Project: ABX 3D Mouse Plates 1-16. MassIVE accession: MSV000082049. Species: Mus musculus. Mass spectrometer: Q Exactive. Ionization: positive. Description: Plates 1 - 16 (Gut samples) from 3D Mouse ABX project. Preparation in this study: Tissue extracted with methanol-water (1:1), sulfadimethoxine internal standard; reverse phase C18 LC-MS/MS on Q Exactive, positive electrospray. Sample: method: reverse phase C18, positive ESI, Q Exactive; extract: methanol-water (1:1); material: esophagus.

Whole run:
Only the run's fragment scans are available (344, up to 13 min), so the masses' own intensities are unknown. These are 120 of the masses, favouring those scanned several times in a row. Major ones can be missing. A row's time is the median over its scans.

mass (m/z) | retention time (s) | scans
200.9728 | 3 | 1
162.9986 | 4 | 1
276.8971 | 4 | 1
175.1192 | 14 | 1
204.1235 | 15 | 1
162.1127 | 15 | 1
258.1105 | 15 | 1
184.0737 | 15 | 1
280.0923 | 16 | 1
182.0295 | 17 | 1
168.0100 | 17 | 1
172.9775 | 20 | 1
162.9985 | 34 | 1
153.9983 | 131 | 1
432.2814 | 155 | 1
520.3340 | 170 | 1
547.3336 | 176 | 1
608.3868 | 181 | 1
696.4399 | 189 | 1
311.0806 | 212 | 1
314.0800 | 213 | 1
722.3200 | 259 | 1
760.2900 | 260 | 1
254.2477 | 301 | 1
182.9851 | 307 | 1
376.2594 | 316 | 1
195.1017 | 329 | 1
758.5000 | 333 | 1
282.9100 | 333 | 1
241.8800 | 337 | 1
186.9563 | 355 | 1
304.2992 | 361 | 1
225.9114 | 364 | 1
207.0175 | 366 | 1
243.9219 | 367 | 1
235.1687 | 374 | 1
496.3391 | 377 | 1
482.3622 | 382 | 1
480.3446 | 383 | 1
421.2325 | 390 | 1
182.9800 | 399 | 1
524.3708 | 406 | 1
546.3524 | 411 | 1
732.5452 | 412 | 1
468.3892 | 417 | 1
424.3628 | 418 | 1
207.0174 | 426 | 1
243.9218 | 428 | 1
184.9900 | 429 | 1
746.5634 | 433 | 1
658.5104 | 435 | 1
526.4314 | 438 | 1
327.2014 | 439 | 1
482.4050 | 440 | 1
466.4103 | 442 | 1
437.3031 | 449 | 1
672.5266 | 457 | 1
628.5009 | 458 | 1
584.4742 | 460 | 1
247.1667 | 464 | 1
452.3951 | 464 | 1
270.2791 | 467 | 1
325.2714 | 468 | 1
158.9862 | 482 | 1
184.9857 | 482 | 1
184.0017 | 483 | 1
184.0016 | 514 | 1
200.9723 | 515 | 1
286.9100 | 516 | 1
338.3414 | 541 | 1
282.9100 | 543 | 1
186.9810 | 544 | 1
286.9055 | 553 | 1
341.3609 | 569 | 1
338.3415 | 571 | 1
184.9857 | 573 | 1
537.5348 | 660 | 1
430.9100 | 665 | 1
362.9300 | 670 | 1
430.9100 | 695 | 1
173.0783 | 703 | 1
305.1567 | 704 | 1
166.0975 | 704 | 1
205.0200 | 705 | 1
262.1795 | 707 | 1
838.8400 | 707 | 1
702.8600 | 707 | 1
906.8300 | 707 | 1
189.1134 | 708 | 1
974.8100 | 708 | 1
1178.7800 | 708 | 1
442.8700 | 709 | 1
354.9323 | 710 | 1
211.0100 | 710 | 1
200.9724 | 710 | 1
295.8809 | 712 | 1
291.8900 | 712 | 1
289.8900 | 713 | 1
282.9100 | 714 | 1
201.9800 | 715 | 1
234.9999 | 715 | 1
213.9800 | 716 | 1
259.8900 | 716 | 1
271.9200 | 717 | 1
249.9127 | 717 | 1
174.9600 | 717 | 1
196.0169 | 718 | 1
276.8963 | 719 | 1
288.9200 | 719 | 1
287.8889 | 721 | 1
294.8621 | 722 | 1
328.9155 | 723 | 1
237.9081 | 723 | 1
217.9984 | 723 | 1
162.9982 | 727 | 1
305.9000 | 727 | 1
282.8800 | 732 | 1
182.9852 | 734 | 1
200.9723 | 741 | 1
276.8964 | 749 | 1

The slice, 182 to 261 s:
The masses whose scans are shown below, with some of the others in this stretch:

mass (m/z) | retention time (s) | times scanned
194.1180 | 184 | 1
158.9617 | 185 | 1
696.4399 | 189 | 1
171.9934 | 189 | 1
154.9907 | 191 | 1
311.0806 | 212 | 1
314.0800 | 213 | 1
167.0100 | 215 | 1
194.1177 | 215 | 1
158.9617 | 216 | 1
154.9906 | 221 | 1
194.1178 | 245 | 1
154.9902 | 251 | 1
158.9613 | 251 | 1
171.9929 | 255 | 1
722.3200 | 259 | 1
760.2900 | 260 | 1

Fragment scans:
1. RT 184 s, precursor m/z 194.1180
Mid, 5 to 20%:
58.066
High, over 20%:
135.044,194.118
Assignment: [M]+ of C11H16NO2; best candidate, uncertain: (4-carboxyphenyl)methyl-trimethylazanium, C[N+](C)(C)Cc1ccc(C(=O)O)cc1. Confidence 0.58.
Fragment ions:
  194.118: C11H16NO2+ precursor
  135.044: C8H7O2+ loss of C3H9N
  58.066: C3H8N+
Structure candidates for C11H16NO2 [M]+, most likely first:
  (4-carboxyphenyl)methyl-trimethylazanium, C[N+](C)(C)Cc1ccc(C(=O)O)cc1, p=58%
  (3-carboxyphenyl)methyl-trimethylazanium, C[N+](C)(C)Cc1cccc(C(=O)O)c1, p=6%
  something else, p=36%

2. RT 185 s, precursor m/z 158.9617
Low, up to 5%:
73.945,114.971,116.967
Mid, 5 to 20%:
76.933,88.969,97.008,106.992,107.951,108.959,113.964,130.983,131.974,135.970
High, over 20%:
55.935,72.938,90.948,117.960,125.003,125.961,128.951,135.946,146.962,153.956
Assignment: Likely salt cluster ion. Confidence 0.80.

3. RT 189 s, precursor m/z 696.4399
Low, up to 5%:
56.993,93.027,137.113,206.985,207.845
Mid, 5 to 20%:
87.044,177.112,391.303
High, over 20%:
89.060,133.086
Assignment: Likely HO-PEG15-OH, OCCOCCOCCOCCOCCOCCOCCOCCOCCOCCOCCOCCOCCOCCOCCO (C30H62O16, [M+NH4]+). Confidence 0.88. Class: Organooxygen compounds.
Fragment ions:
  177.112: C8H17O4+ (piece *CCOCCOCCOCCO)
  133.086: C6H13O3+ (piece *CCOCCOCCO)
  89.060: C4H9O2+ (piece *CCOCCO)
  87.044: C4H7O2+
Structure candidates for C30H62O16 [M+NH4]+, most likely first:
  HO-PEG15-OH, OCCOCCOCCOCCOCCOCCOCCOCCOCCOCCOCCOCCOCCOCCOCCO, p=88%
  something else, p=12%

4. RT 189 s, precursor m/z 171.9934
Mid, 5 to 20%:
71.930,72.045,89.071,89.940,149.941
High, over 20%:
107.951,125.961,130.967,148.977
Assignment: Likely inorganic or metal-containing ion. Confidence 0.80.

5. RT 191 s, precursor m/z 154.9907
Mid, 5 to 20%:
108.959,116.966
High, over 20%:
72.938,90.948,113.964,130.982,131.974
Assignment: Likely inorganic or metal-containing ion. Confidence 0.80.

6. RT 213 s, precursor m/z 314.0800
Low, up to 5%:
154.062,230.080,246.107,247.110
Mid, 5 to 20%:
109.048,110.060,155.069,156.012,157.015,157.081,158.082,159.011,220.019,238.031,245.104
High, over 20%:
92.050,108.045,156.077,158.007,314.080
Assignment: No annotation.

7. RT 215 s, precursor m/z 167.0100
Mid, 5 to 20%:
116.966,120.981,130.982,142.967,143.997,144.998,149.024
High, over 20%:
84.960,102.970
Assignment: Probably not a sample metabolite as such: calcium adduct ion, CaC5H7N2O2+. Confidence 0.89.

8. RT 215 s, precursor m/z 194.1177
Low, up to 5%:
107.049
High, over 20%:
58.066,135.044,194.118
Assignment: [M]+ of C11H16NO2; best candidate, uncertain: (4-carboxyphenyl)methyl-trimethylazanium, C[N+](C)(C)Cc1ccc(C(=O)O)cc1. Confidence 0.58.
Fragment ions:
  194.118: C11H16NO2+ precursor
  135.044: C8H7O2+ loss of C3H9N
  107.049: C7H7O+ loss of C4H9NO
  58.066: C3H8N+
Structure candidates for C11H16NO2 [M]+, most likely first:
  (4-carboxyphenyl)methyl-trimethylazanium, C[N+](C)(C)Cc1ccc(C(=O)O)cc1, p=58%
  (3-carboxyphenyl)methyl-trimethylazanium, C[N+](C)(C)Cc1cccc(C(=O)O)c1, p=6%
  something else, p=36%

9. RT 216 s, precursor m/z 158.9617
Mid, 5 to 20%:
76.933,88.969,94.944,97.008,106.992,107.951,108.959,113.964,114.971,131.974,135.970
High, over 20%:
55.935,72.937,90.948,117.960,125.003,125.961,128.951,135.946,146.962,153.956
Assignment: Likely salt cluster ion. Confidence 0.80.

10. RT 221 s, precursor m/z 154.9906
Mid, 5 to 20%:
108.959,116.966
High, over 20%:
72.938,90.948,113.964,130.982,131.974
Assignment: Likely inorganic or metal-containing ion. Confidence 0.80.

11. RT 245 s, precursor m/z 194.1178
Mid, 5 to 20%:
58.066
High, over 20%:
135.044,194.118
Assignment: [M]+ of C11H16NO2; best candidate, uncertain: (4-carboxyphenyl)methyl-trimethylazanium, C[N+](C)(C)Cc1ccc(C(=O)O)cc1. Confidence 0.58.
Fragment ions:
  194.118: C11H16NO2+ precursor
  135.044: C8H7O2+ loss of C3H9N
  58.066: C3H8N+
Structure candidates for C11H16NO2 [M]+, most likely first:
  (4-carboxyphenyl)methyl-trimethylazanium, C[N+](C)(C)Cc1ccc(C(=O)O)cc1, p=58%
  (3-carboxyphenyl)methyl-trimethylazanium, C[N+](C)(C)Cc1cccc(C(=O)O)c1, p=6%
  something else, p=36%

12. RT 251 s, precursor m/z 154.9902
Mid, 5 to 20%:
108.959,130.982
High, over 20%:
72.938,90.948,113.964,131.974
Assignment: Likely inorganic or metal-containing ion. Confidence 0.80.

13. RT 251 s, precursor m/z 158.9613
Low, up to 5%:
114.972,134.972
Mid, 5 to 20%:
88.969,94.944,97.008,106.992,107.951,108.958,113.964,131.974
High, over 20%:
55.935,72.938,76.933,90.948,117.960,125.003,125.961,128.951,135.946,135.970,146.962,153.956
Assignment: Likely salt cluster ion. Confidence 0.80.

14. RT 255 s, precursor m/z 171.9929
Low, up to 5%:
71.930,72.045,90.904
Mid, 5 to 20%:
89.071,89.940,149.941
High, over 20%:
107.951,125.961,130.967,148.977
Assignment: Likely inorganic or metal-containing ion. Confidence 0.80.

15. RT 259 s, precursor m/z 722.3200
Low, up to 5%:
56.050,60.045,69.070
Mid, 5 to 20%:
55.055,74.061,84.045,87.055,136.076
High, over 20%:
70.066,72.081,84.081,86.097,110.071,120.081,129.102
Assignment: Ion formula probably C35H49N5NaO8S+. This ion alone may not settle the call. Confidence 0.63.
Fragment ions:
  136.076: C8H10NO+
  129.102: C6H13N2O+
  120.081: C8H10N+
  110.071: C5H8N3+
  87.055: C3H7N2O+
  86.097: C5H12N+
  84.081: C5H10N+
  84.045: C4H6NO+
  74.061: C3H8NO+
  72.081: C4H10N+
  70.066: C4H8N+
  69.070: C5H9+
  60.045: C2H6NO+
  56.050: C3H6N+
  55.055: C4H7+

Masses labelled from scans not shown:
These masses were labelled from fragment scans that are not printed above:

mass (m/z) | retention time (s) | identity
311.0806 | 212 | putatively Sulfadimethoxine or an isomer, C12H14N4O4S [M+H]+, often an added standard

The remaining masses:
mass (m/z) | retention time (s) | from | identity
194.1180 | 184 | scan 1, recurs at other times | tentatively (4-carboxyphenyl)methyl-trimethylazanium, C11H16NO2 [M]+, usually a lab contaminant (perhaps background, or a peak's tail)
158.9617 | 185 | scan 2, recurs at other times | probably a salt cluster ion (perhaps background, or a peak's tail)
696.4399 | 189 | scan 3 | likely HO-PEG15-OH, C30H62O16 [M+NH4]+, usually a lab contaminant
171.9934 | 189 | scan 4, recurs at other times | probably an inorganic or metal-containing ion (perhaps background, or a peak's tail)
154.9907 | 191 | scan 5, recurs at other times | probably an inorganic or metal-containing ion (perhaps background, or a peak's tail)
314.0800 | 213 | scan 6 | no label
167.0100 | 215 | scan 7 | probably a calcium adduct ion
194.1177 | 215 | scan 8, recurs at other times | tentatively (4-carboxyphenyl)methyl-trimethylazanium, C11H16NO2 [M]+, usually a lab contaminant (perhaps background, or a peak's tail)
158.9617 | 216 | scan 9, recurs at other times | probably a salt cluster ion (perhaps background, or a peak's tail)
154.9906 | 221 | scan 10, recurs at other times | probably an inorganic or metal-containing ion (perhaps background, or a peak's tail)
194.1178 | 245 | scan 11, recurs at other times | tentatively (4-carboxyphenyl)methyl-trimethylazanium, C11H16NO2 [M]+, usually a lab contaminant (perhaps background, or a peak's tail)
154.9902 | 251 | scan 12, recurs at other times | probably an inorganic or metal-containing ion (perhaps background, or a peak's tail)
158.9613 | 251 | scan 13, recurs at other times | probably a salt cluster ion (perhaps background, or a peak's tail)
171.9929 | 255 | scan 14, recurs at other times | probably an inorganic or metal-containing ion (perhaps background, or a peak's tail)
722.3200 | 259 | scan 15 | tentatively C35H49N5NaO8S+
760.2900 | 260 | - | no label